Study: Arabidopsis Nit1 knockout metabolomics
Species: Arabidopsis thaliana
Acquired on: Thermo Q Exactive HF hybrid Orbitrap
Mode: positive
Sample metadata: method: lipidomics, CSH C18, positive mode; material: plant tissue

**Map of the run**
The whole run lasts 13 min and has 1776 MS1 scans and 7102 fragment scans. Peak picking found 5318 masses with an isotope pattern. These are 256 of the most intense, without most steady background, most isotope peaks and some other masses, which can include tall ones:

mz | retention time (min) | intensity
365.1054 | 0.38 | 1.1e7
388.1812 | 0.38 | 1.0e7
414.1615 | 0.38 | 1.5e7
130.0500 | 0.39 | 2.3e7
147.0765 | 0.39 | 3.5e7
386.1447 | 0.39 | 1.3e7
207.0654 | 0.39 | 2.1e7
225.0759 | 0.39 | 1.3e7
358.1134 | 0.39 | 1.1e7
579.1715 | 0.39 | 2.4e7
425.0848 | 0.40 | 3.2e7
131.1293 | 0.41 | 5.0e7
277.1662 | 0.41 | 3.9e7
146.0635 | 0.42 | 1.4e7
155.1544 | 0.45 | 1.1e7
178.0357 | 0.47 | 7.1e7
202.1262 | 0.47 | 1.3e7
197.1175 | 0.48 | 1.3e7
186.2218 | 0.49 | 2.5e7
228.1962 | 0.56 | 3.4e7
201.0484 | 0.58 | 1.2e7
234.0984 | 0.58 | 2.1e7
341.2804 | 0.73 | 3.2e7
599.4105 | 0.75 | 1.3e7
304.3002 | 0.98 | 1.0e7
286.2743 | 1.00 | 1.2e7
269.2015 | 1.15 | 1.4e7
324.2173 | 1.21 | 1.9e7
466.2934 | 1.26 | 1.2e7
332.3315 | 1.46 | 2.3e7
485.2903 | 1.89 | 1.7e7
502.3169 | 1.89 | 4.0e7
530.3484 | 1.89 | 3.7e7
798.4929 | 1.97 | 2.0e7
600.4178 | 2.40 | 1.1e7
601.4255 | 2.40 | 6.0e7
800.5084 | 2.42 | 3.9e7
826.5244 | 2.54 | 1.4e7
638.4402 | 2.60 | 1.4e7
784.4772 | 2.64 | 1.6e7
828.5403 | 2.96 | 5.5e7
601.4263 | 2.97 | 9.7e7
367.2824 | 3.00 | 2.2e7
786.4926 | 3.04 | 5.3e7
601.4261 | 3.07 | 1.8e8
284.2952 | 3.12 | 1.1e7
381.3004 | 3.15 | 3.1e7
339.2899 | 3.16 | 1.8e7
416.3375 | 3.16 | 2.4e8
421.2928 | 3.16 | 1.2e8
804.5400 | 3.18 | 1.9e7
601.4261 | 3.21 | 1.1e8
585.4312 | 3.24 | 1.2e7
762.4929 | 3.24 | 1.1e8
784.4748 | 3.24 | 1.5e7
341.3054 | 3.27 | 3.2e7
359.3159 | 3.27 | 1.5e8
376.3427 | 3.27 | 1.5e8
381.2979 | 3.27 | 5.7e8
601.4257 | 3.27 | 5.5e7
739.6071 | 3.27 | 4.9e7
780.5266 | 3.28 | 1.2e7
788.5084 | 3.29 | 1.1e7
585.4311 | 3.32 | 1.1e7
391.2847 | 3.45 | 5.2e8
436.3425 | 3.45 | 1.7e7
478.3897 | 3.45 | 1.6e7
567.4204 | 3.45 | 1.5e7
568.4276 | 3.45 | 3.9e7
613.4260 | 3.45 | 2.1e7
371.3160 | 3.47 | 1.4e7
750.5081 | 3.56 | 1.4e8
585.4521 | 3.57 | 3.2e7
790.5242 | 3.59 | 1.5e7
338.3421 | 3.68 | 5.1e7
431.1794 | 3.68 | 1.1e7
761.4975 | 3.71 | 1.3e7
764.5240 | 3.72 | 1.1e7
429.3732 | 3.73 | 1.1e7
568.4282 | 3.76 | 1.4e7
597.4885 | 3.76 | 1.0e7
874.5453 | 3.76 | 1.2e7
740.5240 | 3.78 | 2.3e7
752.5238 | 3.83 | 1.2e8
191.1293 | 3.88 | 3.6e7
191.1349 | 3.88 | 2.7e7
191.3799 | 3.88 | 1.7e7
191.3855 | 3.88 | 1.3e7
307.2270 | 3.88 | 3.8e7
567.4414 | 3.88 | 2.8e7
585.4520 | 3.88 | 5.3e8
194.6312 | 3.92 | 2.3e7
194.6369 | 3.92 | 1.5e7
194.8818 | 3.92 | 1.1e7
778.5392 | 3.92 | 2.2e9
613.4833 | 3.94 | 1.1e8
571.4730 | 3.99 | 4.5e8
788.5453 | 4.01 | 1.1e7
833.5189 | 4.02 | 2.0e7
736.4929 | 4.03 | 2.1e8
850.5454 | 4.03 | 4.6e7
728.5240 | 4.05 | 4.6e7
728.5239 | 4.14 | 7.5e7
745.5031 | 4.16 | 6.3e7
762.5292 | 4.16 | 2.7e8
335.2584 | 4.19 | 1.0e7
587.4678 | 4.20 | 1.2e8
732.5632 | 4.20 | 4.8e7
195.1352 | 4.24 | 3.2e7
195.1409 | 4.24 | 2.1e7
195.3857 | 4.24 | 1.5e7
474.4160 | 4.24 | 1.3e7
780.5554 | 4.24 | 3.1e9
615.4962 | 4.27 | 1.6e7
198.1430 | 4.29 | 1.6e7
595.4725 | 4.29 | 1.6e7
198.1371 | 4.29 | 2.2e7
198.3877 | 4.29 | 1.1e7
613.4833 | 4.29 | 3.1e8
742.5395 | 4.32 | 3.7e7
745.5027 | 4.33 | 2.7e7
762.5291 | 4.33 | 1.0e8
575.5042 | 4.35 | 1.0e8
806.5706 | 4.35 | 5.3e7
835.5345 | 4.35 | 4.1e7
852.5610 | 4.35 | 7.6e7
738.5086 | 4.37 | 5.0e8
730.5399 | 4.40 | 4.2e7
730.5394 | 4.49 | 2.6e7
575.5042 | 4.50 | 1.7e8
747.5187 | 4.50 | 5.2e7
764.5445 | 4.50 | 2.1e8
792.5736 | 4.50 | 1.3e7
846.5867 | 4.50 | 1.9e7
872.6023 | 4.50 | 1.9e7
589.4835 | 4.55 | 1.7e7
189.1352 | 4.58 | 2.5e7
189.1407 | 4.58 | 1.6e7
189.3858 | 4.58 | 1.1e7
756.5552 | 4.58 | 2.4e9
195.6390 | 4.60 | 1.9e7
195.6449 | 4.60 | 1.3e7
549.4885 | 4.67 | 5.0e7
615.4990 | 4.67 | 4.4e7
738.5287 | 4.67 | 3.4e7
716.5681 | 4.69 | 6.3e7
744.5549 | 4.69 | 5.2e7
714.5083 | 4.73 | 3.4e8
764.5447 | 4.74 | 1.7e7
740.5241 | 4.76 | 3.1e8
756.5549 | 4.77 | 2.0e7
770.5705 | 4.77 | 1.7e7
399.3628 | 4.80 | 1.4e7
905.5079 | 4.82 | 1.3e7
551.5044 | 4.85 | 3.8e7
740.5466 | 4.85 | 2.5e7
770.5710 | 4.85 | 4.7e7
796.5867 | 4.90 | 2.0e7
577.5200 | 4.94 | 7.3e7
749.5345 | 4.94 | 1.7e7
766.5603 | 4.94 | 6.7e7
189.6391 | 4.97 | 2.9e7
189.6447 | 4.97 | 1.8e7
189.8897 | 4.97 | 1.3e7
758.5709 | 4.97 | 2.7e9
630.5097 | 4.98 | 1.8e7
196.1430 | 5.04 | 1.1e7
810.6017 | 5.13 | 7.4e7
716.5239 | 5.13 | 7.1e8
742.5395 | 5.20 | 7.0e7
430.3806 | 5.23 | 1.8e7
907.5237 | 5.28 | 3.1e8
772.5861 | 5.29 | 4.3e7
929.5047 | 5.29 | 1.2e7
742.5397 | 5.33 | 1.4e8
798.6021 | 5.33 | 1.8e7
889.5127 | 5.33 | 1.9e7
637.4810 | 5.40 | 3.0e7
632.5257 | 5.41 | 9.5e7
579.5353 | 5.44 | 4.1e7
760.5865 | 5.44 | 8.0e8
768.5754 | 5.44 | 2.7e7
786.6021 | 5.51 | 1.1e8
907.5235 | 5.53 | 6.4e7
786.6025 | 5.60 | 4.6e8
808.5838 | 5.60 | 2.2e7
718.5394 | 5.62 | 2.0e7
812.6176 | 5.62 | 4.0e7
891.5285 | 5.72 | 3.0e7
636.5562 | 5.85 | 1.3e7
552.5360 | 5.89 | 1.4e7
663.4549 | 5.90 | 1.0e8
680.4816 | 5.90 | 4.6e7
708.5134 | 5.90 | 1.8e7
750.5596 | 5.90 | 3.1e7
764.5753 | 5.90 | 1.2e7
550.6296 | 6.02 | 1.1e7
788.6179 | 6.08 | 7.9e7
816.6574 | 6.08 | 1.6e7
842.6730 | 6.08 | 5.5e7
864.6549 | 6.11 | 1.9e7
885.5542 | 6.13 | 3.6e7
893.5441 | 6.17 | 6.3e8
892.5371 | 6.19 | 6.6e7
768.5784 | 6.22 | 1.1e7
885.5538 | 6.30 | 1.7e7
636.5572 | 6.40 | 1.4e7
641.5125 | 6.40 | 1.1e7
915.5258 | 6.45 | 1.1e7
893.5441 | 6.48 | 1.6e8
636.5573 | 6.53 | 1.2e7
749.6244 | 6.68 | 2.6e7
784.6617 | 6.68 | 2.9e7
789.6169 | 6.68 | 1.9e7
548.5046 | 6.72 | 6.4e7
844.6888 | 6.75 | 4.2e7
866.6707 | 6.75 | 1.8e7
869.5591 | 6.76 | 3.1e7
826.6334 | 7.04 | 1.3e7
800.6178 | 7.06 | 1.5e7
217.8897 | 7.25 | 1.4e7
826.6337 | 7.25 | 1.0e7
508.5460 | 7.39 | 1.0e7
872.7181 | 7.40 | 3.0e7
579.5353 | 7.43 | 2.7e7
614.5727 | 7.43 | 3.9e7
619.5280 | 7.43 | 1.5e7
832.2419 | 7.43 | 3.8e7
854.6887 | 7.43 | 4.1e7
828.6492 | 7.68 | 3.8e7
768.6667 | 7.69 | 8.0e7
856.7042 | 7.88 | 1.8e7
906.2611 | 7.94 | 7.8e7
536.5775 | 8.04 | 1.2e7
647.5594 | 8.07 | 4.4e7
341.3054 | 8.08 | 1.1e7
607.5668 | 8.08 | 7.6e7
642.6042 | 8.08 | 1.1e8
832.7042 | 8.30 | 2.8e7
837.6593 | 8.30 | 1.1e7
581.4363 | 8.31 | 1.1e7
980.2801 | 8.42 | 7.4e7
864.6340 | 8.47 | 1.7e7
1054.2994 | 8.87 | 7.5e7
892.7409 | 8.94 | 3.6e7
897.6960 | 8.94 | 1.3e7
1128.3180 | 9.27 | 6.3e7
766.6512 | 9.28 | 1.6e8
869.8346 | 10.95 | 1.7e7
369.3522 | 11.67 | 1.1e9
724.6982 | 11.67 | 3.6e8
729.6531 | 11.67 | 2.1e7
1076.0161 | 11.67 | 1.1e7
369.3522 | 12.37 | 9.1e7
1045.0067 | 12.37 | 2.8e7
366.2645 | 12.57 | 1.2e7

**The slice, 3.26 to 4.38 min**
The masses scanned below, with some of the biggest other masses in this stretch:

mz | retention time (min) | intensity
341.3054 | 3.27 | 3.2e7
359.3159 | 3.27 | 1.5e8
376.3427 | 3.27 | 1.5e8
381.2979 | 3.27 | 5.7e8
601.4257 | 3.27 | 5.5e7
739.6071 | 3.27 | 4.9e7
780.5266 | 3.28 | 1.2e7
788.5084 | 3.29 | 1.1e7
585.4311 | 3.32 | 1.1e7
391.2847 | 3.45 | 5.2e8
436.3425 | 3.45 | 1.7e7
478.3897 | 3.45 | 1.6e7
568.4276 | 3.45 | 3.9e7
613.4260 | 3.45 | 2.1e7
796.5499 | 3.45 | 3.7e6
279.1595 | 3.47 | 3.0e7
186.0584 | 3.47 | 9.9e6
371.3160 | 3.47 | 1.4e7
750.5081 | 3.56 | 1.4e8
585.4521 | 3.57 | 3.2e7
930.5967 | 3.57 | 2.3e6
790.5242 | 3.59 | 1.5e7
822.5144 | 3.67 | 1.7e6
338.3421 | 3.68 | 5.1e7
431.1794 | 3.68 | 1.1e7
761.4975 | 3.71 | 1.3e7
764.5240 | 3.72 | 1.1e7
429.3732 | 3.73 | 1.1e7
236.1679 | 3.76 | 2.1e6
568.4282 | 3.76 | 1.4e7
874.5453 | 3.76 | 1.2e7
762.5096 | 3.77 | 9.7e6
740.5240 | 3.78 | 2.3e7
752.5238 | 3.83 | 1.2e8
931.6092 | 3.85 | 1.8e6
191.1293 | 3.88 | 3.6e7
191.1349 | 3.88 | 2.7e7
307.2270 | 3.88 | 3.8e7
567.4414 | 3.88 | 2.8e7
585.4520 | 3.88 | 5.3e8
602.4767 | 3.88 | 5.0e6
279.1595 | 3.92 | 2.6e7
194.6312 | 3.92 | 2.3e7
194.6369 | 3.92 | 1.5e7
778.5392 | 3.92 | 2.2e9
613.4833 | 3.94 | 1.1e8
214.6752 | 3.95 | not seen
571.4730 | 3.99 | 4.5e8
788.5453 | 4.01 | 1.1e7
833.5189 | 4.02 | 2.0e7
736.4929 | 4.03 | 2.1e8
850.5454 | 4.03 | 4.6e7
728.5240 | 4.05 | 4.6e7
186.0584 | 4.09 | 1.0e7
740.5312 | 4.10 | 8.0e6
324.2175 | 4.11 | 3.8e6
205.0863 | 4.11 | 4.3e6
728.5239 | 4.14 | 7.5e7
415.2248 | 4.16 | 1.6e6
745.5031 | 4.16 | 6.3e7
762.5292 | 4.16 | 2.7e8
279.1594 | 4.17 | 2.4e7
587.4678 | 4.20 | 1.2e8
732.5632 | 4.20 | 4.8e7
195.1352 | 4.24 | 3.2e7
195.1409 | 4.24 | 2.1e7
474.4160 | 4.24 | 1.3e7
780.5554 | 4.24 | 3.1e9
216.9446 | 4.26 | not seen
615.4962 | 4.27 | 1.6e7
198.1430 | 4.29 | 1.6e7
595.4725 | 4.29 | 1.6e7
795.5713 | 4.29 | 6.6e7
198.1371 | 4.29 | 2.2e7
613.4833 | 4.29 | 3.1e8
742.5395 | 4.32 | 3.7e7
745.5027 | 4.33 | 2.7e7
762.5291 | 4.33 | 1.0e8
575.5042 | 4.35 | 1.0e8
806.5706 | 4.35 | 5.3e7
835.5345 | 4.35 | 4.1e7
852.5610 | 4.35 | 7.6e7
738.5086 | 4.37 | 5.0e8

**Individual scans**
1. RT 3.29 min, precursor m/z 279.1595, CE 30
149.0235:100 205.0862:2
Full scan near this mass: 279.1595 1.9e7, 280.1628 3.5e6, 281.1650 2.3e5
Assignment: [M+H]+ of C16H22O4; a weak lead is Dibutyl phthalate, CCCCOC(=O)c1ccccc1C(=O)OCCCC or something close to it. Estimated probability 0.64.
Fragment ions:
  149.0235: C8H5O3+
Candidates for C16H22O4 [M+H]+, with the chance of each:
  Dibutyl phthalate, CCCCOC(=O)c1ccccc1C(=O)OCCCC 0.48
  Diisobutyl phthalate, CC(C)COC(=O)c1ccccc1C(=O)OCC(C)C 0.08
  Octyl hydrogen phthalate, CCCCCCCCOC(=O)c1ccccc1C(=O)O 0.05
  MEHP, CCCCC(CC)COC(=O)c1ccccc1C(=O)O 0.04
  something else 0.35

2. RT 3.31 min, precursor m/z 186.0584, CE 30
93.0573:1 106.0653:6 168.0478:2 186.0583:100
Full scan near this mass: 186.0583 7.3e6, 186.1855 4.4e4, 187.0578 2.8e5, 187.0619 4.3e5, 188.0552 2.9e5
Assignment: Best ion formula, uncertain: C8H12NO2S+. The call may need more than this one scan. Estimated probability 0.73.
Fragment ions:
  186.0583: C8H12NO2S+ (precursor)
  168.0478: C8H10NOS+ loss of H2O
  106.0653: C7H8N+ loss of CH4O2S
  93.0573: C6H7N+•

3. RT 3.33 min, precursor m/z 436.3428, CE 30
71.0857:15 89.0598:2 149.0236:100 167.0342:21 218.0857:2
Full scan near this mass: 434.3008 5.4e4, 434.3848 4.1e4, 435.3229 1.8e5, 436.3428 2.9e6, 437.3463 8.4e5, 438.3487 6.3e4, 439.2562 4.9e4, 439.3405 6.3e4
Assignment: C26H46NO4+; most likely C26H42O4 as [M+NH4]+. No structure assigned. Estimated probability 0.93.
Fragment ions:
  167.0342: C8H7O4+
  149.0236: C8H5O3+
  71.0857: C5H11+
Candidates for C26H42O4 [M+NH4]+, with the chance of each:
  Dinonyl phthalate, CCCCCCCCCOC(=O)c1ccccc1C(=O)OCCCCCCCCC 0.11
  Octyl decyl phthalate, CCCCCCCCCCOC(=O)c1ccccc1C(=O)OCCCCCCCC 0.05
  1-O-heptyl 2-O-undecyl benzene-1,2-dicarboxylate, CCCCCCCCCCCOC(=O)c1ccccc1C(=O)OCCCCCCC 0.04
  bis(2-ethylheptyl) benzene-1,2-dicarboxylate, CCCCCC(CC)COC(=O)c1ccccc1C(=O)OCC(CC)CCCCC 0.03
  something else 0.77

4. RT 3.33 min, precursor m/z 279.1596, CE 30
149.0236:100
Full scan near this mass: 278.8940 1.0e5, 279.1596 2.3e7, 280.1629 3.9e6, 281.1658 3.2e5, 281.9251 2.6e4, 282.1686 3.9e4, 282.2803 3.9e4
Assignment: [M+H]+ of C16H22O4; a weak lead is Dibutyl phthalate, CCCCOC(=O)c1ccccc1C(=O)OCCCC or something close to it. Estimated probability 0.61. Class: Benzene and substituted derivatives.
Fragment ions:
  149.0236: C8H5O3+
Candidates for C16H22O4 [M+H]+, with the chance of each:
  Dibutyl phthalate, CCCCOC(=O)c1ccccc1C(=O)OCCCC 0.47
  Diisobutyl phthalate, CC(C)COC(=O)c1ccccc1C(=O)OCC(C)C 0.06
  Octyl hydrogen phthalate, CCCCCCCCOC(=O)c1ccccc1C(=O)O 0.05
  something else 0.42

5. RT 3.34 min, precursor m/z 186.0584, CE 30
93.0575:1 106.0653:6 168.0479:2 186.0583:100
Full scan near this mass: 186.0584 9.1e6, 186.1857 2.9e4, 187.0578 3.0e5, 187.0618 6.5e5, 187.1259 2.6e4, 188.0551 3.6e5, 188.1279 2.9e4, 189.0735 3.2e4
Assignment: Best ion formula, uncertain: C8H12NO2S+. The call may need more than this one scan. Estimated probability 0.82.
Fragment ions:
  186.0583: C8H12NO2S+ (precursor)
  168.0479: C8H10NOS+ loss of H2O
  106.0653: C7H8N+ loss of CH4O2S
  93.0575: C6H7N+•

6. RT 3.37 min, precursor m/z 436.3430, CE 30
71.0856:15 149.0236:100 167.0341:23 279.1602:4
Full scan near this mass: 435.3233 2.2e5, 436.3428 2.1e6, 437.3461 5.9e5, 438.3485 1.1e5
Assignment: C26H46NO4+; most likely C26H42O4 as [M+NH4]+. No structure assigned. Estimated probability 0.93. Class: Benzene and substituted derivatives.
Fragment ions:
  167.0341: C8H7O4+
  149.0236: C8H5O3+
  71.0856: C5H11+
Candidates for C26H42O4 [M+NH4]+, with the chance of each:
  Dinonyl phthalate, CCCCCCCCCOC(=O)c1ccccc1C(=O)OCCCCCCCCC 0.11
  Octyl decyl phthalate, CCCCCCCCCCOC(=O)c1ccccc1C(=O)OCCCCCCCC 0.05
  1-O-heptyl 2-O-undecyl benzene-1,2-dicarboxylate, CCCCCCCCCCCOC(=O)c1ccccc1C(=O)OCCCCCCC 0.04
  bis(2-ethylheptyl) benzene-1,2-dicarboxylate, CCCCCC(CC)COC(=O)c1ccccc1C(=O)OCC(CC)CCCCC 0.03
  something else 0.77

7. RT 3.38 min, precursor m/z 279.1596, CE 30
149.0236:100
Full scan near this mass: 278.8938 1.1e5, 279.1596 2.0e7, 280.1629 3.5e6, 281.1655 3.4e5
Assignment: [M+H]+ of C16H22O4; a weak lead is Dibutyl phthalate, CCCCOC(=O)c1ccccc1C(=O)OCCCC or something close to it. Estimated probability 0.62. Class: Benzene and substituted derivatives.
Fragment ions:
  149.0236: C8H5O3+
Candidates for C16H22O4 [M+H]+, with the chance of each:
  Dibutyl phthalate, CCCCOC(=O)c1ccccc1C(=O)OCCCC 0.48
  Diisobutyl phthalate, CC(C)COC(=O)c1ccccc1C(=O)OCC(C)C 0.07
  Octyl hydrogen phthalate, CCCCCCCCOC(=O)c1ccccc1C(=O)O 0.05
  MEHP, CCCCC(CC)COC(=O)c1ccccc1C(=O)O 0.04
  something else 0.36

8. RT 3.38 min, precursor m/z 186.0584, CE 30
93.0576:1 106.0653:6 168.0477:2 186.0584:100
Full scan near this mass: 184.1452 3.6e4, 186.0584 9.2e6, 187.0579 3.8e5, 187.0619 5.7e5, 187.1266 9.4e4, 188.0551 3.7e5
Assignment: Best ion formula, uncertain: C8H12NO2S+. The call may need more than this one scan. Estimated probability 0.81.
Fragment ions:
  186.0584: C8H12NO2S+ (precursor)
  168.0477: C8H10NOS+ loss of H2O
  106.0653: C7H8N+ loss of CH4O2S
  93.0576: C6H7N+•

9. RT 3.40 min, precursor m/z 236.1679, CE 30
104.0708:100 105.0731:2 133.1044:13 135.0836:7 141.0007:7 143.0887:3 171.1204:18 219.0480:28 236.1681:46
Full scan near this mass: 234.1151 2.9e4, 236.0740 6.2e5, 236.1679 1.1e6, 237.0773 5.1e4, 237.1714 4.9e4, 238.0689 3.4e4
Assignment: Tentative formulas, best first: C11H26NO2S+, score 0.70. Assuming C11H26NO2S+: fragments: 171.1204 C10H19S+, 135.0836 C6H15OS+, 133.1044 C7H17S+, 104.0708 C4H10NO2+.

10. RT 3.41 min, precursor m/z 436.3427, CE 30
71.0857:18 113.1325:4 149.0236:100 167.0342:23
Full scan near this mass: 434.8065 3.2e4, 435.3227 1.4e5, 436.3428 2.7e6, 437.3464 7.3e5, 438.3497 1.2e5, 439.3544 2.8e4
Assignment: C26H46NO4+; most likely C26H42O4 as [M+NH4]+. No structure assigned. Estimated probability 0.93.
Fragment ions:
  167.0342: C8H7O4+
  149.0236: C8H5O3+
  71.0857: C5H11+
Candidates for C26H42O4 [M+NH4]+, with the chance of each:
  Dinonyl phthalate, CCCCCCCCCOC(=O)c1ccccc1C(=O)OCCCCCCCCC 0.11
  Octyl decyl phthalate, CCCCCCCCCCOC(=O)c1ccccc1C(=O)OCCCCCCCC 0.05
  1-O-heptyl 2-O-undecyl benzene-1,2-dicarboxylate, CCCCCCCCCCCOC(=O)c1ccccc1C(=O)OCCCCCCC 0.04
  bis(2-ethylheptyl) benzene-1,2-dicarboxylate, CCCCCC(CC)COC(=O)c1ccccc1C(=O)OCC(CC)CCCCC 0.03
  something else 0.77

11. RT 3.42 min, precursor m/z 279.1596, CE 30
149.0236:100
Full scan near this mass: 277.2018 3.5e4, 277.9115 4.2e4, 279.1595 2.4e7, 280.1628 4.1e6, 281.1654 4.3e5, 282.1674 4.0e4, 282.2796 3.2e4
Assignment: [M+H]+ of C16H22O4; a weak lead is Dibutyl phthalate, CCCCOC(=O)c1ccccc1C(=O)OCCCC or something close to it. Estimated probability 0.61.
Fragment ions:
  149.0236: C8H5O3+
Candidates for C16H22O4 [M+H]+, with the chance of each:
  Dibutyl phthalate, CCCCOC(=O)c1ccccc1C(=O)OCCCC 0.47
  Diisobutyl phthalate, CC(C)COC(=O)c1ccccc1C(=O)OCC(C)C 0.06
  Octyl hydrogen phthalate, CCCCCCCCOC(=O)c1ccccc1C(=O)O 0.04
  something else 0.43

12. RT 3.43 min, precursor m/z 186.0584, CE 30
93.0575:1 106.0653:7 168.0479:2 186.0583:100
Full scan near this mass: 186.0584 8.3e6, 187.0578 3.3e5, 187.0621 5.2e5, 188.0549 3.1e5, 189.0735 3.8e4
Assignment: Best ion formula, uncertain: C8H12NO2S+. The call may need more than this one scan. Estimated probability 0.81.
Fragment ions:
  186.0583: C8H12NO2S+ (precursor)
  168.0479: C8H10NOS+ loss of H2O
  106.0653: C7H8N+ loss of CH4O2S
  93.0575: C6H7N+•

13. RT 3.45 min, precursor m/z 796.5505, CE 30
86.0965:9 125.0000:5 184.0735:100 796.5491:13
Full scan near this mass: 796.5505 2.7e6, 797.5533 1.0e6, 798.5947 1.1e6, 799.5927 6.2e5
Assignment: C44H79NO9P+; most likely C44H78NO9P as [M+H]+. No structure assigned. Estimated probability 0.79.
Fragment ions:
  796.5491: C44H79NO9P+ (precursor)
  184.0735: C5H15NO4P+
  125.0000: C2H6O4P+
  86.0965: C5H12N+

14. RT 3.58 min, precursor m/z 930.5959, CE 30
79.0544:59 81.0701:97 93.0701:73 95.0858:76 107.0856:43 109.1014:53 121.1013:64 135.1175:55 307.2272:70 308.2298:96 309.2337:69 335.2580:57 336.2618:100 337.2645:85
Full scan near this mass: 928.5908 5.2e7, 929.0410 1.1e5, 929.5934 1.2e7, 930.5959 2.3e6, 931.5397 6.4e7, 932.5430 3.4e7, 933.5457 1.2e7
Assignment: By mass alone: 121.1013 C9H13+, 109.1014 C8H13+, 107.0856 C8H11+, 95.0858 C7H11+, 93.0701 C7H9+, 81.0701 C6H9+, 79.0544 C6H7+.

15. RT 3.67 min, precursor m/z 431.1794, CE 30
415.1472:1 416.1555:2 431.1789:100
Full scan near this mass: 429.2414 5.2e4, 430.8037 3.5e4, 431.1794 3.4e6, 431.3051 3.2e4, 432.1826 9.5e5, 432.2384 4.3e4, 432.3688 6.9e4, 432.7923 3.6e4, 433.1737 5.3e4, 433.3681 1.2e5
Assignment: Best ion formula, uncertain: C26H27N2O2S+. Estimated probability 0.60.
Fragment ions:
  431.1789: C26H27N2O2S+ (precursor)
  416.1555: C25H24N2O2S+•
  415.1472: C25H23N2O2S+ loss of CH4
Candidates for C26H26N2O2S [M+H]+, with the chance of each:
  CC(C)(C)c1ccc2oc(-c3ccc(-c4nc5cc(C(C)(C)C)ccc5o4)s3)nc2c1 0.32
  CC1(C)CCN2CCC(C)(C)c3c2c1cc1cc(-c2nc4ccccc4s2)c(=O)oc31 0.21
  something else 0.47

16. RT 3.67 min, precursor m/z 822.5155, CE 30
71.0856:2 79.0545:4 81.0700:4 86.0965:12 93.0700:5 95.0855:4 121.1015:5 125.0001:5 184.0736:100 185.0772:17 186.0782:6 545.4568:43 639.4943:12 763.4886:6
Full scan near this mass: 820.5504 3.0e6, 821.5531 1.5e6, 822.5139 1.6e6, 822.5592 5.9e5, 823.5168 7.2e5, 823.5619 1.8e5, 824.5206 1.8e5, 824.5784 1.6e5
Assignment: By mass alone: 121.1015 C9H13+, 86.0965 C5H12N+.

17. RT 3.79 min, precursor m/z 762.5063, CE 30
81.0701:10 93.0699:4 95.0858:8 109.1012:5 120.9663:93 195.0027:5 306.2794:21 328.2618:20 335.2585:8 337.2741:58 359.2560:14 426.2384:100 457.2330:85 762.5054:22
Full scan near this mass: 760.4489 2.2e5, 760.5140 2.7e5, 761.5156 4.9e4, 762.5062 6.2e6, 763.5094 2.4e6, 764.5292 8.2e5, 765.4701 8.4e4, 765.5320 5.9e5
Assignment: [M+Na]+ of C41H74NO8P; a weak lead is LNAPE 18:2/N-18:2, CCCCCC=CCC=CCCCCCCCC(=O)NCCOP(=O)(O)OCC(O)COC(=O)CCCCCCCC=CCC=CCCCCC or something close to it. Estimated probability 0.69.
Fragment ions:
  762.5054: C41H74NNaO8P+ (precursor)
  457.2330: C21H39NaO7P+
  426.2384: C20H38NNaO5P+
  359.2560: C21H36NaO3+
  337.2741: C21H37O3+
  335.2585: C21H35O3+
  328.2618: C20H35NNaO+
  306.2794: C20H36NO+
  195.0027: C3H9NaO6P+
  109.1012: C8H13+
  95.0858: C7H11+
  93.0699: C7H9+
  81.0701: C6H9+

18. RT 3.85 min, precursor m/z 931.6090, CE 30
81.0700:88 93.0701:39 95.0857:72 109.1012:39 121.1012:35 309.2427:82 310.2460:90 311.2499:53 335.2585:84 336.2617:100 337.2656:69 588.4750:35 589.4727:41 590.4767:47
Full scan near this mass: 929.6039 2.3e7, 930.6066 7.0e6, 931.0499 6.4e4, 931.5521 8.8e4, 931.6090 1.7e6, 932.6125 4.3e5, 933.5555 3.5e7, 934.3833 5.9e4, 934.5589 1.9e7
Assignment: By mass alone: 121.1012 C9H13+, 109.1012 C8H13+, 95.0857 C7H11+, 93.0701 C7H9+, 81.0700 C6H9+.

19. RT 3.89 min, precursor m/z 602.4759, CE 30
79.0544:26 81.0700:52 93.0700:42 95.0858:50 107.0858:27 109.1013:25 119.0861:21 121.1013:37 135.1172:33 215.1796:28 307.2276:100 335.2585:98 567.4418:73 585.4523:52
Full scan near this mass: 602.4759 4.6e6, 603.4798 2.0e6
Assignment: Best ion formula, uncertain: C37H64NO5+.
Fragment ions:
  585.4523: C37H61O5+ loss of NH3
  567.4418: C37H59O4+ loss of H2O + NH3
  335.2585: C21H35O3+
  307.2276: C19H31O3+
  215.1796: C16H23+
  135.1172: C10H15+
  121.1013: C9H13+
  119.0861: C9H11+
  109.1013: C8H13+
  107.0858: C8H11+
  95.0858: C7H11+
  93.0700: C7H9+
  81.0700: C6H9+
  79.0544: C6H7+

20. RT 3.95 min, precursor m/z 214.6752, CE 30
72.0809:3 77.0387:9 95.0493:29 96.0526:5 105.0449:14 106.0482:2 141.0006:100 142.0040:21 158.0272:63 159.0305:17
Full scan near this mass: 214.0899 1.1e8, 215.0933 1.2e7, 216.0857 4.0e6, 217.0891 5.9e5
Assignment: Not annotated.

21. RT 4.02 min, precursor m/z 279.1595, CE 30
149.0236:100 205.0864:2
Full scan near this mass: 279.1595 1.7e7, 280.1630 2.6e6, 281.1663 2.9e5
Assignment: [M+H]+ of C16H22O4; a weak lead is Dibutyl phthalate, CCCCOC(=O)c1ccccc1C(=O)OCCCC or something close to it. Estimated probability 0.61. Class: Benzene and substituted derivatives.
Fragment ions:
  149.0236: C8H5O3+
Candidates for C16H22O4 [M+H]+, with the chance of each:
  Dibutyl phthalate, CCCCOC(=O)c1ccccc1C(=O)OCCCC 0.48
  Diisobutyl phthalate, CC(C)COC(=O)c1ccccc1C(=O)OCC(C)C 0.07
  Octyl hydrogen phthalate, CCCCCCCCOC(=O)c1ccccc1C(=O)O 0.05
  something else 0.40

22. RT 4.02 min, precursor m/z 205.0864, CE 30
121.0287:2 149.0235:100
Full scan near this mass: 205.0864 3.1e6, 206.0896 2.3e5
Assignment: Best ion formula, uncertain: C12H13O3+. Estimated probability 0.88.
Fragment ions:
  149.0235: C8H5O3+ loss of C4H8

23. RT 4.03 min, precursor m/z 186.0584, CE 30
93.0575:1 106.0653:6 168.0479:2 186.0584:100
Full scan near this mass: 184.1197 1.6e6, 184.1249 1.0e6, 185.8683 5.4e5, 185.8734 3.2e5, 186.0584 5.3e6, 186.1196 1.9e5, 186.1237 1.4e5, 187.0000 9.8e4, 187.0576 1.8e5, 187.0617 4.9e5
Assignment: Best ion formula, uncertain: C8H12NO2S+. The call may need more than this one scan. Estimated probability 0.78.
Fragment ions:
  186.0584: C8H12NO2S+ (precursor)
  168.0479: C8H10NOS+ loss of H2O
  106.0653: C7H8N+ loss of CH4O2S
  93.0575: C6H7N+•

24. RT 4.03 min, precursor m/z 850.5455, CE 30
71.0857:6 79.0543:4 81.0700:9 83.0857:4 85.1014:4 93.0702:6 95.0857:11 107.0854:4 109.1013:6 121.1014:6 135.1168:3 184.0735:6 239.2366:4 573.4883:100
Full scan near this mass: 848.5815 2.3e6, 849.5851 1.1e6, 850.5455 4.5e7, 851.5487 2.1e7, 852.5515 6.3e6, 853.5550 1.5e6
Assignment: Level 3: PI 34:3 | C43H77O13P | [M+NH4]+.
Fragment ions:
  573.4883: C37H65O4+
  121.1014: C9H13+
  109.1013: C8H13+
  107.0854: C8H11+
  95.0857: C7H11+
  93.0702: C7H9+
  85.1014: C6H13+
  83.0857: C6H11+
  81.0700: C6H9+
  79.0543: C6H7+
  71.0857: C5H11+

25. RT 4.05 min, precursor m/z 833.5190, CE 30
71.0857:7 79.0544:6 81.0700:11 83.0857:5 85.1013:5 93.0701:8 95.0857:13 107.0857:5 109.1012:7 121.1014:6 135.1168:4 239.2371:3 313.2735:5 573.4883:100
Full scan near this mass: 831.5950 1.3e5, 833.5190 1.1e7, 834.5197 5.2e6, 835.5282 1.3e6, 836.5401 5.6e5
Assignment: Appears at about the same time as scan 24, and the two masses fit one molecule, C43H77O13P, as [M+NH4]+ there and [M+H]+ here. A weak lead: PI 34:3, C43H77O13P, [M+H]+. Estimated probability 0.53.
Fragment ions:
  573.4883: C37H65O4+
  313.2735: C19H37O3+
  121.1014: C9H13+
  109.1012: C8H13+
  107.0857: C8H11+
  95.0857: C7H11+
  93.0701: C7H9+
  85.1013: C6H13+
  83.0857: C6H11+
  81.0700: C6H9+
  79.0544: C6H7+
  71.0857: C5H11+

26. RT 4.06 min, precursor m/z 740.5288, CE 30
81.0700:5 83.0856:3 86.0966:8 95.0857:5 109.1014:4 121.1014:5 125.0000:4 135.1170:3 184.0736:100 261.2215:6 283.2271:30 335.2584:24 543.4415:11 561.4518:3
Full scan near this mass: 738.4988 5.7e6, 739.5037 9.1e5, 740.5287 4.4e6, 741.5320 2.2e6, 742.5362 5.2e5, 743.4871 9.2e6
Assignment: By mass alone: 86.0966 C5H12N+. Tentative formulas, best first: C39H75NNaO10+, score 0.28.

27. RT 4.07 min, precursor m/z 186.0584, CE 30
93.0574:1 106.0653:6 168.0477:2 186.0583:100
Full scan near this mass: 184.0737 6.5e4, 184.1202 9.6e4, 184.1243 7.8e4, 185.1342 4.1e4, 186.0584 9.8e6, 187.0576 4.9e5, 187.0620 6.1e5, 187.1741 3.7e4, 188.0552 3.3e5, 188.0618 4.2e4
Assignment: Best ion formula, uncertain: C8H12NO2S+. The call may need more than this one scan. Estimated probability 0.77.
Fragment ions:
  186.0583: C8H12NO2S+ (precursor)
  168.0477: C8H10NOS+ loss of H2O
  106.0653: C7H8N+ loss of CH4O2S
  93.0574: C6H7N+•

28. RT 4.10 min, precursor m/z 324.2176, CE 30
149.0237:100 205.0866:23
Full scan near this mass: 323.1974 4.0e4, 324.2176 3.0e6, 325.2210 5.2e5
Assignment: [M+NH4]+ of C18H26O4; probably Dipentyl phthalate, CCCCCOC(=O)c1ccccc1C(=O)OCCCCC or a near isomer. Estimated probability 0.84.
Fragment ions:
  149.0237: C8H5O3+

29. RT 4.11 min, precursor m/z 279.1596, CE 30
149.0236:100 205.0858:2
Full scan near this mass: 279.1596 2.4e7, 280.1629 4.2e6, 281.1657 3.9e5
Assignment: [M+H]+ of C16H22O4; a weak lead is Dibutyl phthalate, CCCCOC(=O)c1ccccc1C(=O)OCCCC or something close to it. Estimated probability 0.61.
Fragment ions:
  149.0236: C8H5O3+
Candidates for C16H22O4 [M+H]+, with the chance of each:
  Dibutyl phthalate, CCCCOC(=O)c1ccccc1C(=O)OCCCC 0.48
  Diisobutyl phthalate, CC(C)COC(=O)c1ccccc1C(=O)OCC(C)C 0.07
  Octyl hydrogen phthalate, CCCCCCCCOC(=O)c1ccccc1C(=O)O 0.05
  something else 0.40

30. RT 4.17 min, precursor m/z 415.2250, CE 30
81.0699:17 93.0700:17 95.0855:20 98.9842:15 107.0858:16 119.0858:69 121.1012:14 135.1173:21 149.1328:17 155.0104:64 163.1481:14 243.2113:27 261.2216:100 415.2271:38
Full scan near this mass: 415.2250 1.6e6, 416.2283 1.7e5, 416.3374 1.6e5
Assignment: Tentative formulas, best first: C21H36O6P+, score 0.79; C26H32NaO3+, score 0.17. Assuming C21H36O6P+: fragment formulas: 261.2216 C18H29O+, 243.2113 C18H27+, 163.1481 C12H19+, 155.0104 C3H8O5P+, 149.1328 C11H17+, 135.1173 C10H15+, 121.1012 C9H13+, 119.0858 C9H11+, 107.0858 C8H11+, 98.9842 H4O4P+, 95.0855 C7H11+, 93.0700 C7H9+, 81.0699 C6H9+.

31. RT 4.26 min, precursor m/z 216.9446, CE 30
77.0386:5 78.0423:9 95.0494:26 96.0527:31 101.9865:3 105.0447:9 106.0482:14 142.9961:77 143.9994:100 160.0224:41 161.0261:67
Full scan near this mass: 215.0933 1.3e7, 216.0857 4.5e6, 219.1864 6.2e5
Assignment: Unassigned.

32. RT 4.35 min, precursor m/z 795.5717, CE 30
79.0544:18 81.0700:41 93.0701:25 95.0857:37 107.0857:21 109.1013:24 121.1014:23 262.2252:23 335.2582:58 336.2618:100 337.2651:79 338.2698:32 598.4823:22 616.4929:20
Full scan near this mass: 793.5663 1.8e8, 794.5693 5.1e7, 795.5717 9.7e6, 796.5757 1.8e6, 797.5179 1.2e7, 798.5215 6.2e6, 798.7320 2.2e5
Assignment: Best ion formula, uncertain: C45H81NO8P+. The selected precursor is its M+1 isotope peak. Estimated probability 0.73.

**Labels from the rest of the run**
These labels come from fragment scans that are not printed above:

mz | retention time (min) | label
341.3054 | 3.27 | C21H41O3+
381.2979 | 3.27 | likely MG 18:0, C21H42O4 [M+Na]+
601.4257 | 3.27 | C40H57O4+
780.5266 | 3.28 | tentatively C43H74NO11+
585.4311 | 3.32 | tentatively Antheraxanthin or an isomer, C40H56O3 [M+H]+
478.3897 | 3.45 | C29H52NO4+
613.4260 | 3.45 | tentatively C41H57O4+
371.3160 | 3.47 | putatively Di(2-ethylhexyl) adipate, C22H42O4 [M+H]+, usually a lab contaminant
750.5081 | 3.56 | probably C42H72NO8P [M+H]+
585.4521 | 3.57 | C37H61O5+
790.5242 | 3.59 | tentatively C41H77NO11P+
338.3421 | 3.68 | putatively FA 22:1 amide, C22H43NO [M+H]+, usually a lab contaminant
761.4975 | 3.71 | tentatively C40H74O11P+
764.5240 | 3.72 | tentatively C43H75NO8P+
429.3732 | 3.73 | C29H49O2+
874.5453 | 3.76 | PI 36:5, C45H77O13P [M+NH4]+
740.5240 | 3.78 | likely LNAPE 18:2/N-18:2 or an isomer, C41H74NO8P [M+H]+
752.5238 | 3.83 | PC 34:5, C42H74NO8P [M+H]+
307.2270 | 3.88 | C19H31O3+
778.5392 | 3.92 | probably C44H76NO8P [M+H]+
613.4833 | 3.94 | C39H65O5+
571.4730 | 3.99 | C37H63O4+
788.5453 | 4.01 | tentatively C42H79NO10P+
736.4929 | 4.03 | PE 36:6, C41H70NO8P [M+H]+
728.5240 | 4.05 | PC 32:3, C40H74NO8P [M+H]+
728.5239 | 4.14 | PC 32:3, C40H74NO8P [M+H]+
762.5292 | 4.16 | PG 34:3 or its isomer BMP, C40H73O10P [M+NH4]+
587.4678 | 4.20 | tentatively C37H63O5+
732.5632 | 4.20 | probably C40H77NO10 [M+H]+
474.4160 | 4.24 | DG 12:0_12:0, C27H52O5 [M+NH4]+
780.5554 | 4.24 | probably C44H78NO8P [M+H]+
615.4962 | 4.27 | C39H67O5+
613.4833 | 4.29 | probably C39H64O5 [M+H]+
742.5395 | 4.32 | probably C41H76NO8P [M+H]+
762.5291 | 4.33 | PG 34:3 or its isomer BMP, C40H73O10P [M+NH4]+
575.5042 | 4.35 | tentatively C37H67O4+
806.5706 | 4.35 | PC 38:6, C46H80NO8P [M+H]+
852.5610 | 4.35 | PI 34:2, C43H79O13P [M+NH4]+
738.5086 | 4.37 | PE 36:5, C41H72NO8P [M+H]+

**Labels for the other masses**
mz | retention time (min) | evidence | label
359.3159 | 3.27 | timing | probably [M+H]+ of the molecule that gives 381.2979 (likely MG 18:0)
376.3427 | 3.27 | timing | probably [M+NH4]+ of the molecule that gives 381.2979 (likely MG 18:0)
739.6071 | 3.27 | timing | probably [2M+Na]+ of the molecule that gives 381.2979 (likely MG 18:0)
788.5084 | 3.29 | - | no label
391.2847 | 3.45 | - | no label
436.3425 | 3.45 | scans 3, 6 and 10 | probably C26H42O4 [M+NH4]+
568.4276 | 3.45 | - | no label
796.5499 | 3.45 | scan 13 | probably C44H78NO9P [M+H]+
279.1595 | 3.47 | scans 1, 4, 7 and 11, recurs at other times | tentatively Dibutyl phthalate or an isomer, C16H22O4 [M+H]+, usually a lab contaminant (perhaps background, or a peak's tail)
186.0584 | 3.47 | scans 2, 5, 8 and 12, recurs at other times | tentatively C8H12NO2S+ (perhaps background, or a peak's tail)
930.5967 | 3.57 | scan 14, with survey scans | probably an isotope peak of 926.5856
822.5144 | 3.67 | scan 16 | no label
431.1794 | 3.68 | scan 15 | tentatively C26H27N2O2S+
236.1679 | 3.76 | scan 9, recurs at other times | no label (perhaps background, or a peak's tail)
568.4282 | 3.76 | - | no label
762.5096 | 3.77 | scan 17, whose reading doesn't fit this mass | no label
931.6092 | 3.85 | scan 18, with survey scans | probably an isotope peak of 928.6002
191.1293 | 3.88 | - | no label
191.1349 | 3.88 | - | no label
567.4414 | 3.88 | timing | probably [M+H-H2O]+ of the molecule that gives 602.4767 (tentatively C37H60O5)
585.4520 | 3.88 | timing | probably [M+H]+ of the molecule that gives 602.4767 (tentatively C37H60O5)
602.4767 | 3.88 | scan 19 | tentatively C37H64NO5+, which with 585.4520 and 567.4414 fits [M+NH4]+ of C37H60O5
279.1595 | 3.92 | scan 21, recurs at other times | tentatively Dibutyl phthalate or an isomer, C16H22O4 [M+H]+, usually a lab contaminant (perhaps background, or a peak's tail)
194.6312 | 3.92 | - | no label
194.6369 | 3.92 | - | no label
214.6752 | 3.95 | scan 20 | no label
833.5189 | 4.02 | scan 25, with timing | probably [M+H]+ of the molecule that gives 850.5454 (PI 34:3)
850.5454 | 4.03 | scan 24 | PI 34:3, C43H77O13P [M+NH4]+
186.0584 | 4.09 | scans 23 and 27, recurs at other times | tentatively C8H12NO2S+ (perhaps background, or a peak's tail)
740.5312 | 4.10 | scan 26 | no label
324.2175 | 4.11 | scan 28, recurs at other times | likely Dipentyl phthalate or an isomer, C18H26O4 [M+NH4]+, usually a lab contaminant (perhaps background, or a peak's tail)
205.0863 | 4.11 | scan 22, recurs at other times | tentatively C12H13O3+ (perhaps background, or a peak's tail)
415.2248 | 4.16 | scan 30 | no label
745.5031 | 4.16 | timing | probably [M+H]+ of the molecule that gives 762.5292 (PG 34:3 or its isomer BMP)
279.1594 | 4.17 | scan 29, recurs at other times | tentatively Dibutyl phthalate or an isomer, C16H22O4 [M+H]+, usually a lab contaminant (perhaps background, or a peak's tail)
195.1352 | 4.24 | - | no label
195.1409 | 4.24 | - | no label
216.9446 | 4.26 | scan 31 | no label
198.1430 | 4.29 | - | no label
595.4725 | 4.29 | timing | probably [M+H-H2O]+ of the molecule that gives 613.4833 (C39H64O5)
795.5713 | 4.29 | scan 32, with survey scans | probably an isotope peak of 792.5634
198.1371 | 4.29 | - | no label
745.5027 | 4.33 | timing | probably [M+H]+ of the molecule that gives 762.5291 (PG 34:3 or its isomer BMP)
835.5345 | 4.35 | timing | probably [M+H]+ of the molecule that gives 852.5610 (PI 34:2)

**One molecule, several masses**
- At 3.27 min, 4 masses probably come from one molecule, likely MG 18:0 (C21H42O4): 381.2979 [M+Na]+, 359.3159 [M+H]+, 376.3427 [M+NH4]+ and 739.6071 [2M+Na]+.
- At 3.88 min, 3 masses probably come from one molecule, C37H60O5: 602.4767 [M+NH4]+, 585.4520 [M+H]+ and 567.4414 [M+H-H2O]+.
- At 4.03 min, 2 masses probably come from one molecule, PI 34:3 (C43H77O13P): 850.5454 [M+NH4]+ and 833.5189 [M+H]+.
- At 4.16 min, 2 masses probably come from one molecule, PG 34:3 or its isomer BMP (C40H73O10P): 762.5292 [M+NH4]+ and 745.5031 [M+H]+.
- At 4.29 min, 2 masses probably come from one molecule, C39H64O5: 613.4833 [M+H]+ and 595.4725 [M+H-H2O]+.
- At 4.33 min, 2 masses probably come from one molecule, PG 34:3 or its isomer BMP (C40H73O10P): 762.5291 [M+NH4]+ and 745.5027 [M+H]+.
- At 4.35 min, 2 masses probably come from one molecule, PI 34:2 (C43H79O13P): 852.5610 [M+NH4]+ and 835.5345 [M+H]+.